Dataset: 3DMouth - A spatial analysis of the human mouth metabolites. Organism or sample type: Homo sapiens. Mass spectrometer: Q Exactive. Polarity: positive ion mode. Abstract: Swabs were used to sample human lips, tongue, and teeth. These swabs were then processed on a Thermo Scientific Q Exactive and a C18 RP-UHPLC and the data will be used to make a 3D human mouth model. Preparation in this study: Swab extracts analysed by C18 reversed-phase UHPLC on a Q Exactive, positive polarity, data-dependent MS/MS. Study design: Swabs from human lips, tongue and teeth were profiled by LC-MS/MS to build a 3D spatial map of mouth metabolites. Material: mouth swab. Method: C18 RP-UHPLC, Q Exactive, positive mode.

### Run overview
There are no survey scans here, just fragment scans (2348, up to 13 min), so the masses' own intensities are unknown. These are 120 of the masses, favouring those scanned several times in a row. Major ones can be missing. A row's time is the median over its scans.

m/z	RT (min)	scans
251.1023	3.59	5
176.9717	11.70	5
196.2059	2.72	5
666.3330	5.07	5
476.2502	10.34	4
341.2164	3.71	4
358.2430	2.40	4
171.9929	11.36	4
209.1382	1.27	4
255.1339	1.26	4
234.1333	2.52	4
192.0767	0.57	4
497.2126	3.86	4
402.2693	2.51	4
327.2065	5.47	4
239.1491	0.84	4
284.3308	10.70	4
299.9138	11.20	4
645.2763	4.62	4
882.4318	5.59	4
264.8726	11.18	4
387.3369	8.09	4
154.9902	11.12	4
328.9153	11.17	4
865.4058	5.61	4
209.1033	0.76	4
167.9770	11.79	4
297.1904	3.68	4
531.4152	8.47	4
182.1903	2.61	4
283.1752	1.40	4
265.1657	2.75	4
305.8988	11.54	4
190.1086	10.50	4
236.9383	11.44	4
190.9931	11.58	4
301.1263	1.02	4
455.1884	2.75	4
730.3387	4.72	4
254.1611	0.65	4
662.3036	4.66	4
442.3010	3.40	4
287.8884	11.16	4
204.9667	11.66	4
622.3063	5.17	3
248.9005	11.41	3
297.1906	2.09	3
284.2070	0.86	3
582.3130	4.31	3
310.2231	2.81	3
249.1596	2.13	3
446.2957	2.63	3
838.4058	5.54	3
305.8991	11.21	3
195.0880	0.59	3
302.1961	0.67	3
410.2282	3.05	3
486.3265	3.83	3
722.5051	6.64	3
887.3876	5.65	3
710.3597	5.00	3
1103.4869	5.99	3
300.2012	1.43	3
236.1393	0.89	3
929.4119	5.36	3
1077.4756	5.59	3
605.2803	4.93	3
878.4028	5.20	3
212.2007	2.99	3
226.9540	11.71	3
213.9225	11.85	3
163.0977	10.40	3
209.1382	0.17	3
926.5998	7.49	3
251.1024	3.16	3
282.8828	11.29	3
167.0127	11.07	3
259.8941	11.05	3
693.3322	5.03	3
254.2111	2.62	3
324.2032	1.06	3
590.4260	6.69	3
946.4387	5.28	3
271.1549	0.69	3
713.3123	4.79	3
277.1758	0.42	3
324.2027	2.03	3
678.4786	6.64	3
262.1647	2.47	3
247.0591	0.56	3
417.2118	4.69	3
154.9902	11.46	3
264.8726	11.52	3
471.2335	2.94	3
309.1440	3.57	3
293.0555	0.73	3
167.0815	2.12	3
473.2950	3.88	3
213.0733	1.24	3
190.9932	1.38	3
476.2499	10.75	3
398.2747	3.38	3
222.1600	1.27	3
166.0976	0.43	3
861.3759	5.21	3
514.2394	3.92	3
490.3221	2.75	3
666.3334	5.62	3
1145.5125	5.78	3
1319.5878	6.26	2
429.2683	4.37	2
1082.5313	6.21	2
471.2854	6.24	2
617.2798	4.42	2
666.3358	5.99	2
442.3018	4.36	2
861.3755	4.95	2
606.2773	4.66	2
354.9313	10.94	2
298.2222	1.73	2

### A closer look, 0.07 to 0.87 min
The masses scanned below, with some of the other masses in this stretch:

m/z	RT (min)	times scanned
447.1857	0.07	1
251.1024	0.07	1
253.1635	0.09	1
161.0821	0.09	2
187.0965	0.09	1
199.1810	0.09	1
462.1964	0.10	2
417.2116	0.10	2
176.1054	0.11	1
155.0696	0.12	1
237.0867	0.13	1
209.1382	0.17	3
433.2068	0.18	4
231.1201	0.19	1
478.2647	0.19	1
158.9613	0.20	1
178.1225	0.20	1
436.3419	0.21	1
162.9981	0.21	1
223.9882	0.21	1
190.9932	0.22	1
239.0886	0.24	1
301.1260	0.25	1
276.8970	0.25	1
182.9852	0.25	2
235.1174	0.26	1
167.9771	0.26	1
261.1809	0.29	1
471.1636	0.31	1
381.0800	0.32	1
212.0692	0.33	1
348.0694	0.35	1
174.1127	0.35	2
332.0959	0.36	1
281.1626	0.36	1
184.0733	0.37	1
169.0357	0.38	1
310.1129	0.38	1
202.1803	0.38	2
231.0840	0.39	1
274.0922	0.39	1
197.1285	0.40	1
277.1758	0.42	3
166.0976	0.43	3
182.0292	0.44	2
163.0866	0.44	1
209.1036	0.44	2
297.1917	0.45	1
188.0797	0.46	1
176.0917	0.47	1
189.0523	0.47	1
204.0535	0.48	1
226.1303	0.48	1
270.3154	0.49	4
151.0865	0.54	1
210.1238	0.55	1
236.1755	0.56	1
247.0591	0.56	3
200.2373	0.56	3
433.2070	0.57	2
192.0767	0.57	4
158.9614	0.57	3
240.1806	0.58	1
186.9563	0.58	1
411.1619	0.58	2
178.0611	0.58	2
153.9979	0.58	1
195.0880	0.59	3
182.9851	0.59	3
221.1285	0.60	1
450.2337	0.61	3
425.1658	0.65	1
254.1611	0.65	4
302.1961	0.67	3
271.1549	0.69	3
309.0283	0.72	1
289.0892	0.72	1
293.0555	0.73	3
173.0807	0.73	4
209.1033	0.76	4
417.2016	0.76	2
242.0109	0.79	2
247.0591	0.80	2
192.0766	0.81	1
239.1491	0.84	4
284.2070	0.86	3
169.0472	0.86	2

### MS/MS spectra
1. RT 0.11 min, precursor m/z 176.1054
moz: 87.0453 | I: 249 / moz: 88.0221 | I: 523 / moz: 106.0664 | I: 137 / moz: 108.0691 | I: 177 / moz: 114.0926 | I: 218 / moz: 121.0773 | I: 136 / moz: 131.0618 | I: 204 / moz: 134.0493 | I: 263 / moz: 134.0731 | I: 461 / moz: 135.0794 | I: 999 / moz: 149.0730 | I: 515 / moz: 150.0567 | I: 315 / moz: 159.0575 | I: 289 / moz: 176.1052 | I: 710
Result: Ion formula probably C11H14NO+. A better scan would help confirm this.

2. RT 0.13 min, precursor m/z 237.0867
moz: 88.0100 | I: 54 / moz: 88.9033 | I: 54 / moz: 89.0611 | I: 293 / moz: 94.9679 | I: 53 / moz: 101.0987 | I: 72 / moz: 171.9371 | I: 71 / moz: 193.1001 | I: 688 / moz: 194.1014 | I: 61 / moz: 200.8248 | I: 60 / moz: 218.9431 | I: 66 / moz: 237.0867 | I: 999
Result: Formula candidates: C9H18O5P+ 0.14. Low-mass fragments fit 89.0611 C4H9O2+. Commonly read as 89.0611 (polyethylene glycol unit), though other structures fit.

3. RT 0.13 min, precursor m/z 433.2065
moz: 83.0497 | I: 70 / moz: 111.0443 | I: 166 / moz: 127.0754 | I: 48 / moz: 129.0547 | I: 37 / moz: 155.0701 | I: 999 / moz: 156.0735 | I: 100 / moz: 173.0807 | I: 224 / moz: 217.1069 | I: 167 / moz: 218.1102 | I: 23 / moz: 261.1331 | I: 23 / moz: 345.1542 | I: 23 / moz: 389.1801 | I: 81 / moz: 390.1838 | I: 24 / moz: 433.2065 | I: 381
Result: Tentatively 1,4,7,14,17,20-hexaoxacyclohexacosane-8,13,21,26-tetrone, O=C1CCCCC(=O)OCCOCCOC(=O)CCCCC(=O)OCCOCCO1 (C20H32O10, [M+H]+). Confidence 0.67. Class: Carboxylic acids and derivatives.
Structure candidates for C20H32O10 [M+H]+, most likely first:
0.67 1,4,7,14,17,20-hexaoxacyclohexacosane-8,13,21,26-tetrone, O=C1CCCCC(=O)OCCOCCOC(=O)CCCCC(=O)OCCOCCO1
0.33 other
Peak assignments:
m/z 83.0497 C5H7O+
m/z 111.0443 C6H7O2+
m/z 127.0754 C7H11O2+
m/z 217.1069 C10H17O5+
m/z 389.1801 C18H29O9+ loss of C2H4O
m/z 433.2065 precursor

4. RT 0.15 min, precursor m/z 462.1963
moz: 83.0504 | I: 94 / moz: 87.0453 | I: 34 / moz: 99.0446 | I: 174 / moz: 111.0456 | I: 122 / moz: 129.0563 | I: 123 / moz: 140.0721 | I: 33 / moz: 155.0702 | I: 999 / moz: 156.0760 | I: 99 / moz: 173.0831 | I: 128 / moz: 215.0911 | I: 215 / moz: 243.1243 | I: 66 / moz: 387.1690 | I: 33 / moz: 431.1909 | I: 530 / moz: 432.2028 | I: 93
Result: Formula candidates: C20H32NO11+ 0.45.

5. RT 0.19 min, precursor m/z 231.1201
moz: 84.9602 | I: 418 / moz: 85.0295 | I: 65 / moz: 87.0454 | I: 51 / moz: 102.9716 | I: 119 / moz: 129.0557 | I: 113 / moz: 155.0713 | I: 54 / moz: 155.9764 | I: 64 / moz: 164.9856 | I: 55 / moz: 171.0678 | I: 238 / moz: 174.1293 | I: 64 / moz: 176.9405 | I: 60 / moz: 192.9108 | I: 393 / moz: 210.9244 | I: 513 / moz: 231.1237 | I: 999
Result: Ion formula probably C9H20NaO5+. A better scan would help confirm this. Much of the strong signal is not assigned to this ion.

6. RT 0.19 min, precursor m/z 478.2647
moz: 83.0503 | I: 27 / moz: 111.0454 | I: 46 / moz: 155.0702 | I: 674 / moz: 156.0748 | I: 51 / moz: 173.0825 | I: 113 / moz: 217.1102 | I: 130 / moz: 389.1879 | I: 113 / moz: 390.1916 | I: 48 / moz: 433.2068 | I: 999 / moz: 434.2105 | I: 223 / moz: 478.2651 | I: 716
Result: Formula candidates: C22H40NO10+ 0.33. Precursor loses C2H7N to 433.2068.

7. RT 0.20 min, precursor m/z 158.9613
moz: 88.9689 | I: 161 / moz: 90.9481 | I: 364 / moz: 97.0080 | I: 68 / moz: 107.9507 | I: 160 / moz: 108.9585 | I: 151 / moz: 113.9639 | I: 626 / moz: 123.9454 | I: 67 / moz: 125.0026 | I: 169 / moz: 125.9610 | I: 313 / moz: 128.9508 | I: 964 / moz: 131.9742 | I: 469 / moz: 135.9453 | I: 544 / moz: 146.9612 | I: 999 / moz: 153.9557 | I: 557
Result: Likely salt cluster ion. Confidence 0.80.

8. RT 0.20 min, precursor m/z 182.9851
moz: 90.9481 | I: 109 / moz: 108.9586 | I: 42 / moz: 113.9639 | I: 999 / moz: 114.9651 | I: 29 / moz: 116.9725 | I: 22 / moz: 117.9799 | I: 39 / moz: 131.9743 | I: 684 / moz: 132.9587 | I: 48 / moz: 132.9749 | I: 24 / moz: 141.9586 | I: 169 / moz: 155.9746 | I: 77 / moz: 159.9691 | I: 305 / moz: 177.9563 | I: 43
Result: Likely inorganic or metal-containing ion. Confidence 0.80.

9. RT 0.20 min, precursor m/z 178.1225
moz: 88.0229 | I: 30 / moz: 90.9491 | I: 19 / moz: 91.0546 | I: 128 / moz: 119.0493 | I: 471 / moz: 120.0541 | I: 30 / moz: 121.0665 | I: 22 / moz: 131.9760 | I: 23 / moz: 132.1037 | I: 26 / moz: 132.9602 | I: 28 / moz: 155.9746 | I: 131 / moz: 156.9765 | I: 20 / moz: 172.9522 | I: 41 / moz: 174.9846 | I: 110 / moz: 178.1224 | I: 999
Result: Ion formula probably C11H16NO+. Confidence 0.87.
Peak assignments:
m/z 91.0546 C7H7+ loss of C4H9NO
m/z 119.0493 C8H7O+ loss of C3H9N
m/z 121.0665 C8H9O+ loss of C3H7N
m/z 178.1224 precursor

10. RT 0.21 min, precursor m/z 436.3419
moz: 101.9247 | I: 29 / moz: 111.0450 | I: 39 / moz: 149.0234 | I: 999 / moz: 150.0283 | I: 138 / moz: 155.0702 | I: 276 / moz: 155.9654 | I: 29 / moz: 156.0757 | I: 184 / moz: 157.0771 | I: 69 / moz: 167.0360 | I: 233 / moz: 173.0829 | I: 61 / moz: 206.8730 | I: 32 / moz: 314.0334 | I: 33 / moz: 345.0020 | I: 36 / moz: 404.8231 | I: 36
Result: Ion C26H46NO4+, likely [M+NH4]+ of C26H42O4; structure open. Confidence 0.78. Class: Benzene and substituted derivatives. A better scan would help confirm this.
Structure candidates for C26H42O4 [M+NH4]+, most likely first:
0.07 Dinonyl phthalate, CCCCCCCCCOC(=O)c1ccccc1C(=O)OCCCCCCCCC
0.03 dinonan-2-yl benzene-1,3-dicarboxylate, CCCCCCCC(C)OC(=O)c1cccc(C(=O)OC(C)CCCCCCC)c1
0.90 other
Peak assignments:
m/z 149.0234 C8H5O3+
m/z 167.0360 C8H7O4+

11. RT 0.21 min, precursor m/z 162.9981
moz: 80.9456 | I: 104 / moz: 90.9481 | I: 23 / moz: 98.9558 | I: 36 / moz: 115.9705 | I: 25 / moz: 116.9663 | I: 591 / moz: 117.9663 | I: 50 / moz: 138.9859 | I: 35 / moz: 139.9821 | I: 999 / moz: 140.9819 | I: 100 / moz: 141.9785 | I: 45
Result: Likely inorganic or metal-containing ion. Confidence 0.80.

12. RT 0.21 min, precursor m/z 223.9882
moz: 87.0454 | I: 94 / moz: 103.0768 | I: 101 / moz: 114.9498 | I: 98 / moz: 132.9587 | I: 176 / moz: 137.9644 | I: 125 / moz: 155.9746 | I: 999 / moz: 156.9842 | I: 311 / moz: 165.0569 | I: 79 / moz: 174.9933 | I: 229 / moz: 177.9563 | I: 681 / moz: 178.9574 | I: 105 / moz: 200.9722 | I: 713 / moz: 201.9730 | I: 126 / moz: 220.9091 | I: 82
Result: Likely inorganic or metal-containing ion. Confidence 0.80.

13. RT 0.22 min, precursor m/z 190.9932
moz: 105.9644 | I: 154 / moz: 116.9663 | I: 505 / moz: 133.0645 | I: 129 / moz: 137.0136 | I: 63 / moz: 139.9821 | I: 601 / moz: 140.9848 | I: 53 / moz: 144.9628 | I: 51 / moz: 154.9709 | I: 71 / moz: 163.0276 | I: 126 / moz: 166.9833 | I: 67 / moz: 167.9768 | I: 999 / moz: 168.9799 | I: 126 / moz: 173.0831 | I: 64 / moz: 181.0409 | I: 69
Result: Likely inorganic or metal-containing ion. Confidence 0.80.

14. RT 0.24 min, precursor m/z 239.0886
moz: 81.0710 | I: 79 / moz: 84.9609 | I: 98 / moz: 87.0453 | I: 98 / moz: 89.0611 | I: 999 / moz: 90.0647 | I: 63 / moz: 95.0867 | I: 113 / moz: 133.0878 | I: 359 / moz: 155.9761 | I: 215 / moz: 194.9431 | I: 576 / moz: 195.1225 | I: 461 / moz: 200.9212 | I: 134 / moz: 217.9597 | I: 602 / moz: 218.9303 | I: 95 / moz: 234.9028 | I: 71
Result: Low-mass fragments fit 95.0867 C7H11+, 89.0611 C4H9O2+, 87.0453 C4H7O2+, 81.0710 C6H9+. Commonly read as 89.0611 (polyethylene glycol unit), though other structures fit.

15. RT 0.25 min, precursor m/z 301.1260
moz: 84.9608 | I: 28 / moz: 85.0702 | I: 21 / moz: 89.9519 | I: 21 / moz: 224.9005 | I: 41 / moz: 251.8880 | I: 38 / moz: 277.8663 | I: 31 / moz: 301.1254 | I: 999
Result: Ion formula probably C12H22NaO7+. A better scan would help confirm this.

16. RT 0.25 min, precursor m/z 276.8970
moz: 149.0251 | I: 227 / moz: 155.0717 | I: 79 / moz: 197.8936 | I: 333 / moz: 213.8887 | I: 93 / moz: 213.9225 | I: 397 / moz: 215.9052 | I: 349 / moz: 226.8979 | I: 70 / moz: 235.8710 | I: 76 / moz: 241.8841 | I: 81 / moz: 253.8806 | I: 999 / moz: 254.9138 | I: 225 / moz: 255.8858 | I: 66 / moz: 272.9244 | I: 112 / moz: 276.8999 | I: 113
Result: Likely inorganic or metal-containing ion. Confidence 0.80.

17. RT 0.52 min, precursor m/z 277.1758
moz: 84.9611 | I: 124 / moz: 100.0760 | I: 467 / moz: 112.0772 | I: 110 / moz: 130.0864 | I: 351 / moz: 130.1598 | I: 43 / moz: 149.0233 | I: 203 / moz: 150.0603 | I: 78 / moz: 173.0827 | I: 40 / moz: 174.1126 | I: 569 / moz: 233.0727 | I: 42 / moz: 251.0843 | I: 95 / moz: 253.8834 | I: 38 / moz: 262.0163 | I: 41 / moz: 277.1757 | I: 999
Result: Ion C12H25N2O5+, likely [M+H]+ of C12H24N2O5; structure open. Confidence 0.86. Class: Oxazinanes. A better scan would help confirm this.
Structure candidates for C12H24N2O5 [M+H]+, most likely first:
0.13 [O-][N+]1(CCOCC[N+]2([O-])CCOCC2)CCOCC1 (in silico)
0.03 4-[2-(2-morpholin-4-yloxyethoxy)ethoxy]morpholine, C(CON1CCOCC1)OCCON1CCOCC1
0.84 other
Peak assignments:
m/z 100.0760 C5H10NO+
m/z 112.0772 C6H10NO+
m/z 130.0864 C6H12NO2+
m/z 130.1598 C8H20N+
m/z 149.0233 C8H5O3+
m/z 174.1126 C8H16NO3+
m/z 277.1757 precursor

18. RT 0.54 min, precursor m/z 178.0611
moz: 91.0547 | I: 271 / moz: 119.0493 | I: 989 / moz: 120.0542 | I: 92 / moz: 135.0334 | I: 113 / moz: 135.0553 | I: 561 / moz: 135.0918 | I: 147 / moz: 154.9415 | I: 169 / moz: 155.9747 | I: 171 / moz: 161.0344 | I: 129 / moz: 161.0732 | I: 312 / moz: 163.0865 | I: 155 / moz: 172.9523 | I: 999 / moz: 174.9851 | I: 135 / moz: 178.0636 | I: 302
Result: Composition C8H8N3O2+; not identified further.

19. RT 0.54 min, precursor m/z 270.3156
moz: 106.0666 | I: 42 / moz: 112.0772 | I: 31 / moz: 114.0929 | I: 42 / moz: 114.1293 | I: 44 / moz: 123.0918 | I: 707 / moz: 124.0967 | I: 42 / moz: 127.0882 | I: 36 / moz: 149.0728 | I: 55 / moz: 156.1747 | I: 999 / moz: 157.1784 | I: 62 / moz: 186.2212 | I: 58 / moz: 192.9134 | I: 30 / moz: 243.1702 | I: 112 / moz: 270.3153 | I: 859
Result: Ion formula probably C18H40N+. Confidence 0.60.
Structure candidates for C18H40N [M]+, most likely first:
0.27 dihexyl(dipropyl)azanium, CCCCCC[N+](CCC)(CCC)CCCCCC
0.73 other
Peak assignments:
m/z 114.1293 C7H16N+
m/z 156.1747 C10H22N+
m/z 186.2212 C12H28N+ loss of C6H12
m/z 270.3153 precursor

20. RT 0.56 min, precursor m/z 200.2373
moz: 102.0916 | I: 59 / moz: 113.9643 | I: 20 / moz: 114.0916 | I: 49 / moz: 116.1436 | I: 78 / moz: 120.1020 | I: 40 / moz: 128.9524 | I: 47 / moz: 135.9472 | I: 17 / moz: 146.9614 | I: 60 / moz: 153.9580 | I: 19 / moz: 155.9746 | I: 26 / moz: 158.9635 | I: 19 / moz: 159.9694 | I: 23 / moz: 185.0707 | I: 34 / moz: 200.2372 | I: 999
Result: Ion formula probably C13H30N+.

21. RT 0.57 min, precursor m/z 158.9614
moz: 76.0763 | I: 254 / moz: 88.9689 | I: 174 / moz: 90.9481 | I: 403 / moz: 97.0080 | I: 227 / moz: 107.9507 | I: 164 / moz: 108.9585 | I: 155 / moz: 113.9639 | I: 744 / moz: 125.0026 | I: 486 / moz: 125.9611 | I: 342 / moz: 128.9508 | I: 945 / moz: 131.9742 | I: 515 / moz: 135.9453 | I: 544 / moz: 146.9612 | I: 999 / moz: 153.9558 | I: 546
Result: Likely salt cluster ion. Confidence 0.80.

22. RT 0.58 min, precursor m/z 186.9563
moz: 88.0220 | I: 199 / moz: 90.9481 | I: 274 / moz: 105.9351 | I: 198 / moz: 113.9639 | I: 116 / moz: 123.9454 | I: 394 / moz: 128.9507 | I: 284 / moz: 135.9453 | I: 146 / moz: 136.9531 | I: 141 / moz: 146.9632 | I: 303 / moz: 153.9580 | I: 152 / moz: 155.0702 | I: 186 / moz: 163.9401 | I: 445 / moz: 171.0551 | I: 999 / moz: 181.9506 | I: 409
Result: Likely inorganic or metal-containing ion. Confidence 0.80.

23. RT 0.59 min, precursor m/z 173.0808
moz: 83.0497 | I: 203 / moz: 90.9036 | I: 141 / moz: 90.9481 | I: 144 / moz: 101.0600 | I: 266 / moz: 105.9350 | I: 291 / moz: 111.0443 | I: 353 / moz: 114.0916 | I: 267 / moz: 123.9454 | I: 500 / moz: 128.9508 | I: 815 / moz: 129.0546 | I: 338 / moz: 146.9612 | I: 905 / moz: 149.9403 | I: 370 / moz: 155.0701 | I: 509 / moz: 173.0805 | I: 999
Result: Ion formula probably C8H13O4+. Possibly formed in the source. Much of the strong signal is not assigned to this ion.

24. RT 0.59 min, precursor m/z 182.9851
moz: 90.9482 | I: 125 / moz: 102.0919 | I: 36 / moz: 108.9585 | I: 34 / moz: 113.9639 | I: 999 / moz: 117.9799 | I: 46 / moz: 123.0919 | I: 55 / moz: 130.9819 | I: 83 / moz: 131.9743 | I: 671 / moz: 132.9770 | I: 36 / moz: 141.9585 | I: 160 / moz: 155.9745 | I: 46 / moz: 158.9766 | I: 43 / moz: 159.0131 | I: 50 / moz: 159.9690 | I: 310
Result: Likely inorganic or metal-containing ion. Confidence 0.80.

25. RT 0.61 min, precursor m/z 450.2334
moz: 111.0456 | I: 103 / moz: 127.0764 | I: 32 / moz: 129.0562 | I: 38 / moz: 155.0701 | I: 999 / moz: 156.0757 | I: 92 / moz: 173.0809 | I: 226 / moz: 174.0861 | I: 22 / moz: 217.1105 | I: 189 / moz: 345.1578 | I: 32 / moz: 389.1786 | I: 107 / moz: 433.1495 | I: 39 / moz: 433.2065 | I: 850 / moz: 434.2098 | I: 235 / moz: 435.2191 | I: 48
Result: Likely 1,4,7,14,17,20-hexaoxacyclohexacosane-8,13,21,26-tetrone, O=C1CCCCC(=O)OCCOCCOC(=O)CCCCC(=O)OCCOCCO1 (C20H32O10, [M+NH4]+). Confidence 0.74. Class: Carboxylic acids and derivatives.
Structure candidates for C20H32O10 [M+NH4]+, most likely first:
0.74 1,4,7,14,17,20-hexaoxacyclohexacosane-8,13,21,26-tetrone, O=C1CCCCC(=O)OCCOCCOC(=O)CCCCC(=O)OCCOCCO1
0.26 other
Peak assignments:
m/z 111.0456 C6H7O2+
m/z 389.1786 C18H29O9+ loss of C2H7NO
m/z 433.2065 C20H33O10+ loss of NH3

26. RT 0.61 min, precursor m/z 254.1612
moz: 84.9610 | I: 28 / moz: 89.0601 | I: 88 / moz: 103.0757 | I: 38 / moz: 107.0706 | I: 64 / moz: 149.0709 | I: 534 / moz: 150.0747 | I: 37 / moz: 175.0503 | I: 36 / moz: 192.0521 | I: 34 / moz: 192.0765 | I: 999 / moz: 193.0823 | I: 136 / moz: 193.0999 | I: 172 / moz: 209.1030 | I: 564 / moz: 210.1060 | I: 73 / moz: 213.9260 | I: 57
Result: Precursor loses C2H7N to 209.1030. Low-mass fragments fit 89.0601 C4H9O2+.

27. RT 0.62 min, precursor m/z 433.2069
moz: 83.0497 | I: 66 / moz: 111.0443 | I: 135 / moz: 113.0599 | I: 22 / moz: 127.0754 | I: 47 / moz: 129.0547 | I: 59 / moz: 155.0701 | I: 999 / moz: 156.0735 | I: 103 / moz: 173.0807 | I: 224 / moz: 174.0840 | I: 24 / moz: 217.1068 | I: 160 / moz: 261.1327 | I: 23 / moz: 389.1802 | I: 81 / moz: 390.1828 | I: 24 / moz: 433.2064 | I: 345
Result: Tentatively 1,4,7,14,17,20-hexaoxacyclohexacosane-8,13,21,26-tetrone, O=C1CCCCC(=O)OCCOCCOC(=O)CCCCC(=O)OCCOCCO1 (C20H32O10, [M+H]+). Confidence 0.67. Class: Carboxylic acids and derivatives.
Structure candidates for C20H32O10 [M+H]+, most likely first:
0.67 1,4,7,14,17,20-hexaoxacyclohexacosane-8,13,21,26-tetrone, O=C1CCCCC(=O)OCCOCCOC(=O)CCCCC(=O)OCCOCCO1
0.33 other
Peak assignments:
m/z 83.0497 C5H7O+
m/z 111.0443 C6H7O2+
m/z 127.0754 C7H11O2+
m/z 129.0547 C6H9O3+
m/z 217.1068 C10H17O5+
m/z 389.1802 C18H29O9+ loss of C2H4O
m/z 433.2064 precursor

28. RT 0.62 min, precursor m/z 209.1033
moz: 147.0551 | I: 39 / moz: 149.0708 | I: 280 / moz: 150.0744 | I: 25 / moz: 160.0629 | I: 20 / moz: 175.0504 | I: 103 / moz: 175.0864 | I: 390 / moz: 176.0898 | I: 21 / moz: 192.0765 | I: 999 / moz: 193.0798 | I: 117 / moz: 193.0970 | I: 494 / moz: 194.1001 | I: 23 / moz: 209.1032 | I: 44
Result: Ion C9H13N4O2+, likely [M+H]+ of C9H12N4O2; structure open. Confidence 0.72.
Structure candidates for C9H12N4O2 [M+H]+, most likely first:
0.41 [3-(carbamoylamino)-4-methylphenyl]urea, Cc1ccc(NC(N)=O)cc1NC(N)=O
0.03 [3-(carbamoylamino)-2-methylphenyl]urea, Cc1c(NC(N)=O)cccc1NC(N)=O
0.56 other
Peak assignments:
m/z 149.0708 C8H9N2O+ loss of CH4N2O
m/z 192.0765 C9H10N3O2+ loss of NH3
m/z 209.1032 precursor

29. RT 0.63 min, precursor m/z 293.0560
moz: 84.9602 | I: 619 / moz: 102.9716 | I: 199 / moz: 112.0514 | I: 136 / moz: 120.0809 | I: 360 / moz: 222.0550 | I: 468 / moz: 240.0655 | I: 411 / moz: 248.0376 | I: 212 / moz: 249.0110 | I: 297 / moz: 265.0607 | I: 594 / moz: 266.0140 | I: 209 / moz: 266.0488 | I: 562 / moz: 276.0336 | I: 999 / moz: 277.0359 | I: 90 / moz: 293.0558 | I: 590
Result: Reads as iron adduct ion (FeC10H18N2O3Na+). Confidence 0.80.

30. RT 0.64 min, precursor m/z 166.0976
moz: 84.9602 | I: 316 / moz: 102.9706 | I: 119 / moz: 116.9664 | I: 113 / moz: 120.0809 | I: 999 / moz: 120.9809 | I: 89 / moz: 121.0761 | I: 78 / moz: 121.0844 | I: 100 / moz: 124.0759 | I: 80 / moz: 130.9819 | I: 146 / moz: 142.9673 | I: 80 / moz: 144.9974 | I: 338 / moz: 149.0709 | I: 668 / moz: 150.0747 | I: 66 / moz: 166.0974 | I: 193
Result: Ion C8H12N3O+, likely [M+H]+ of C8H11N3O; structure open.

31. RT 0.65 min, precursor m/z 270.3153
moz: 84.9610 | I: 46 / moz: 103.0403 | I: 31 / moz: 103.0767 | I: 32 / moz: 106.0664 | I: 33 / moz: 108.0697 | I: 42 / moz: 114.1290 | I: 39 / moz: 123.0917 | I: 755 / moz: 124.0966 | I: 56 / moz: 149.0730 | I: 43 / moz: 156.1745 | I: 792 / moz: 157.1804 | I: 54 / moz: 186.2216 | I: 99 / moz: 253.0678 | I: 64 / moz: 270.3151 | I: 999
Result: Ion formula probably C18H40N+. Confidence 0.60.
Structure candidates for C18H40N [M]+, most likely first:
0.27 dihexyl(dipropyl)azanium, CCCCCC[N+](CCC)(CCC)CCCCCC
0.73 other
Peak assignments:
m/z 114.1290 C7H16N+
m/z 156.1745 C10H22N+
m/z 186.2216 C12H28N+ loss of C6H12
m/z 270.3151 precursor

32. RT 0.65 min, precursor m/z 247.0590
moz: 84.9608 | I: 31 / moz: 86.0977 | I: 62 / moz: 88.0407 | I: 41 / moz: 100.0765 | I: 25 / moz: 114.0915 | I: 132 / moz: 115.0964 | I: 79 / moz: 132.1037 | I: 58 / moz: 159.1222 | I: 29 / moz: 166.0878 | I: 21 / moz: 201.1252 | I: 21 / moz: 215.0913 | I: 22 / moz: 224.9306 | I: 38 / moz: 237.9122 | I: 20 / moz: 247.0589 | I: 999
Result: Ion formula probably C9H12KN4O2+. Another ion of the same compound would help confirm this.

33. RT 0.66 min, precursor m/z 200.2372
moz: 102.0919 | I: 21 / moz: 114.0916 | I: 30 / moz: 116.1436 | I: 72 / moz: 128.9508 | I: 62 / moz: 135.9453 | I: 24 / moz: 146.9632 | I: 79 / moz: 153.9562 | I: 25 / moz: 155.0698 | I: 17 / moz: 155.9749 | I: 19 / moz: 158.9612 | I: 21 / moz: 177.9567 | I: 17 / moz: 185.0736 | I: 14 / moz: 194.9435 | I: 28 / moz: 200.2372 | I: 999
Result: Ion formula probably C13H30N+. A better scan would help confirm this.

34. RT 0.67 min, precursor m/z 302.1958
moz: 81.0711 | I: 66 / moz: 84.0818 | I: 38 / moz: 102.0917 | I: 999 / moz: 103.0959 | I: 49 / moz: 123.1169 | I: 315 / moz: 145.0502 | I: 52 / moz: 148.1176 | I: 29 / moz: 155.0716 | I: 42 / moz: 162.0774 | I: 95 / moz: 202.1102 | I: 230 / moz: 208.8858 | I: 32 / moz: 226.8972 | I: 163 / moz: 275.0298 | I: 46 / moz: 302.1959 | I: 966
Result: Tentatively CC1(C)CC(OC(=O)CCC(=O)O)CC(C)(C)N1CCO (C15H27NO5, [M+H]+). Confidence 0.62.
Structure candidates for C15H27NO5 [M+H]+, most likely first:
0.62 CC1(C)CC(OC(=O)CCC(=O)O)CC(C)(C)N1CCO
0.05 CC1(C)CC(O)CC(C)(C)N1CCOC(=O)CCC(=O)O
0.04 CCON1C(C)(C)CC(OC(=O)CCC(=O)O)CC1(C)C
0.03 CC(O)N1C(C)(C)CC(OC(=O)CCC(=O)O)CC1(C)C
0.26 other
Peak assignments:
m/z 81.0711 C6H9+
m/z 102.0917 C5H12NO+
m/z 123.1169 C9H15+
m/z 145.0502 C6H9O4+
m/z 162.0774 C6H12NO4+
m/z 202.1102 C9H16NO4+
m/z 302.1959 precursor

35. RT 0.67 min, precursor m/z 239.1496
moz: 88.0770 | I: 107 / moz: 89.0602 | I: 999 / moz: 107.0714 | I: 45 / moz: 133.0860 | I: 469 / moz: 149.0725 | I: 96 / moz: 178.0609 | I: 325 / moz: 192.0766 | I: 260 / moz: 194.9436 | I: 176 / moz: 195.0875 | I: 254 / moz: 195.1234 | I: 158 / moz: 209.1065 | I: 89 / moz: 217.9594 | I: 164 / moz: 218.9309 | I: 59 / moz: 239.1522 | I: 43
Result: Tentatively pentaethylene glycol, OCCOCCOCCOCCOCCO or a related isomer (C10H22O6, [M+H]+). Confidence 0.57.
Structure candidates for C10H22O6 [M+H]+, most likely first:
0.43 pentaethylene glycol, OCCOCCOCCOCCOCCO
0.57 other
Peak assignments:
m/z 89.0602 C4H9O2+
m/z 107.0714 C4H11O3+
m/z 195.0875 C7H15O6+ loss of C3H8
m/z 195.1234 C8H19O5+ loss of C2H4O
m/z 239.1522 precursor

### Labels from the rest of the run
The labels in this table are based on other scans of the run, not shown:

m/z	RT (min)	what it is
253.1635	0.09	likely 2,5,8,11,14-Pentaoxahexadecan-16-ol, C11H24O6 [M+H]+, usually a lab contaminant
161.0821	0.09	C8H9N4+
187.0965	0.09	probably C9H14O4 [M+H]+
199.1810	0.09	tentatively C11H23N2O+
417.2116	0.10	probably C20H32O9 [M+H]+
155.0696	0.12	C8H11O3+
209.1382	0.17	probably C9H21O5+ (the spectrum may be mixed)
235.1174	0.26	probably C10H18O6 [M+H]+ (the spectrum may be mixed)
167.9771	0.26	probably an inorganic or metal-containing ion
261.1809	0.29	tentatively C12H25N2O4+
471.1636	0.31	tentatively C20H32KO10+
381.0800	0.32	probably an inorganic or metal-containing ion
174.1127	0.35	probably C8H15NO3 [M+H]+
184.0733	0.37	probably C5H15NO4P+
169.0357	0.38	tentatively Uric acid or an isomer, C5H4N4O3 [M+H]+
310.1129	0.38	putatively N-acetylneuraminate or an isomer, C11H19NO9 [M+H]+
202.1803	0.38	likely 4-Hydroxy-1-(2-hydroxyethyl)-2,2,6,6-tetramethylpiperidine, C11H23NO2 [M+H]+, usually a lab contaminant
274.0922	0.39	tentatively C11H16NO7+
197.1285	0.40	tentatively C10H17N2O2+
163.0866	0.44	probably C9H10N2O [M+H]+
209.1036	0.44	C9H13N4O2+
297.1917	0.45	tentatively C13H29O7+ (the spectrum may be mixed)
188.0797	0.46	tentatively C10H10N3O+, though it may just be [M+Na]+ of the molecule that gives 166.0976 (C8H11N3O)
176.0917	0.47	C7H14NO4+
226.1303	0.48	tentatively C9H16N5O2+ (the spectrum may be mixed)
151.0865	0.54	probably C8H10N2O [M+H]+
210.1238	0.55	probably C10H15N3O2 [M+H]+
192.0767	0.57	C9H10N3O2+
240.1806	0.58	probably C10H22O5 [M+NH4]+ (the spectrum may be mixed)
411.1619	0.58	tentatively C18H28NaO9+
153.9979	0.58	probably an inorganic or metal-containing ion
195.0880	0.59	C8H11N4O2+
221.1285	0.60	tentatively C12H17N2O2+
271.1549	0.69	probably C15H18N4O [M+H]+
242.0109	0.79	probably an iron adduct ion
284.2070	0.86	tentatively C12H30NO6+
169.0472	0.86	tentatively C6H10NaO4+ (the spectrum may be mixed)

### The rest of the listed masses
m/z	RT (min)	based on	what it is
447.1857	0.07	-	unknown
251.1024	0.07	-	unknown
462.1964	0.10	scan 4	unknown
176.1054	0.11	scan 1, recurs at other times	tentatively C11H14NO+ (perhaps background, or a peak's tail)
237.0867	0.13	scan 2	unknown
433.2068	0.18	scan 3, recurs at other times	tentatively 1,4,7,14,17,20-hexaoxacyclohexacosane-8,13,21,26-tetrone, C20H32O10 [M+H]+, usually a lab contaminant (perhaps background, or a peak's tail)
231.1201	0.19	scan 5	tentatively C9H20NaO5+ (the spectrum may be mixed)
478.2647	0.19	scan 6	unknown
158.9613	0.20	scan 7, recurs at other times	probably a salt cluster ion (perhaps background, or a peak's tail)
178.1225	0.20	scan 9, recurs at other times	tentatively C11H16NO+ (perhaps background, or a peak's tail)
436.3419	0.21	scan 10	probably C26H42O4 [M+NH4]+
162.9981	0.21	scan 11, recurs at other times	probably an inorganic or metal-containing ion (perhaps background, or a peak's tail)
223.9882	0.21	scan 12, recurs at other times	probably an inorganic or metal-containing ion (perhaps background, or a peak's tail)
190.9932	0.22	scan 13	probably an inorganic or metal-containing ion
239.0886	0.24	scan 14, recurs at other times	unknown (perhaps background, or a peak's tail)
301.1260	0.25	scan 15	tentatively C12H22NaO7+
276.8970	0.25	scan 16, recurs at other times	probably an inorganic or metal-containing ion (perhaps background, or a peak's tail)
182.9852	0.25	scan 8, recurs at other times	probably an inorganic or metal-containing ion (perhaps background, or a peak's tail)
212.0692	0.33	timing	probably [M+K]+ of the molecule that gives 174.1127 (C8H15NO3)
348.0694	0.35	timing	probably [M+K]+ of the molecule that gives 310.1129 (putatively N-acetylneuraminate or an isomer)
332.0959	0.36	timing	probably [M+Na]+ of the molecule that gives 310.1129 (putatively N-acetylneuraminate or an isomer)
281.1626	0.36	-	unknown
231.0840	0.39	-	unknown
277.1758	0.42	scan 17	probably C12H24N2O5 [M+H]+
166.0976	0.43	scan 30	probably C8H11N3O [M+H]+
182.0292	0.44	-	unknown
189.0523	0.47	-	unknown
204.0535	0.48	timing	probably [M+K]+ of the molecule that gives 166.0976 (C8H11N3O)
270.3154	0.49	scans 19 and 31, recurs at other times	tentatively C18H40N+ (perhaps background, or a peak's tail)
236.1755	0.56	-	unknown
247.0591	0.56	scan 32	tentatively C9H12KN4O2+
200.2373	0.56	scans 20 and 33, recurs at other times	tentatively C13H30N+ (perhaps background, or a peak's tail)
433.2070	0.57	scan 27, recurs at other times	tentatively 1,4,7,14,17,20-hexaoxacyclohexacosane-8,13,21,26-tetrone, C20H32O10 [M+H]+, usually a lab contaminant (perhaps background, or a peak's tail)
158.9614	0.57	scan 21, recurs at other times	probably a salt cluster ion (perhaps background, or a peak's tail)
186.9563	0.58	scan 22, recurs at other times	probably an inorganic or metal-containing ion (perhaps background, or a peak's tail)
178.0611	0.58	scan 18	probably C8H8N3O2+
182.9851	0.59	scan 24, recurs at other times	probably an inorganic or metal-containing ion (perhaps background, or a peak's tail)
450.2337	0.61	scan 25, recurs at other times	likely 1,4,7,14,17,20-hexaoxacyclohexacosane-8,13,21,26-tetrone, C20H32O10 [M+NH4]+, usually a lab contaminant (perhaps background, or a peak's tail)
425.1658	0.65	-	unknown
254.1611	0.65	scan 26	unknown
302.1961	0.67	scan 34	tentatively CC1(C)CC(OC(=O)CCC(=O)O)CC(C)(C)N1CCO, C15H27NO5 [M+H]+, usually a lab contaminant
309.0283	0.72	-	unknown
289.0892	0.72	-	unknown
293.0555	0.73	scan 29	probably an iron adduct ion
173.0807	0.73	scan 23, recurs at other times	tentatively C8H13O4+ (the spectrum may be mixed) (perhaps background, or a peak's tail)
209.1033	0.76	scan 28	probably C9H12N4O2 [M+H]+
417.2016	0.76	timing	probably [2M+H]+ of the molecule that gives 209.1033 (C9H12N4O2)
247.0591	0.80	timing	probably [M+K]+ of the molecule that gives 209.1033 (C9H12N4O2)
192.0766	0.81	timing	probably [M+H-NH3]+ of the molecule that gives 209.1033 (C9H12N4O2)
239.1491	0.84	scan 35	tentatively pentaethylene glycol or an isomer, C10H22O6 [M+H]+, usually a lab contaminant

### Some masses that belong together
- At 0.35 min, 2 masses probably come from one molecule, C8H15NO3: 174.1127 [M+H]+ and 212.0692 [M+K]+.
- At 0.38 min, 3 masses probably come from one molecule, putatively N-acetylneuraminate or an isomer (C11H19NO9): 310.1129 [M+H]+, 332.0959 [M+Na]+ and 348.0694 [M+K]+.
- At 0.43 min, 2 masses probably come from one molecule, C8H11N3O: 166.0976 [M+H]+ and 204.0535 [M+K]+.
- At 0.76 min, 4 masses probably come from one molecule, C9H12N4O2: 209.1033 [M+H]+, 247.0591 [M+K]+, 417.2016 [2M+H]+ and 192.0766 [M+H-NH3]+.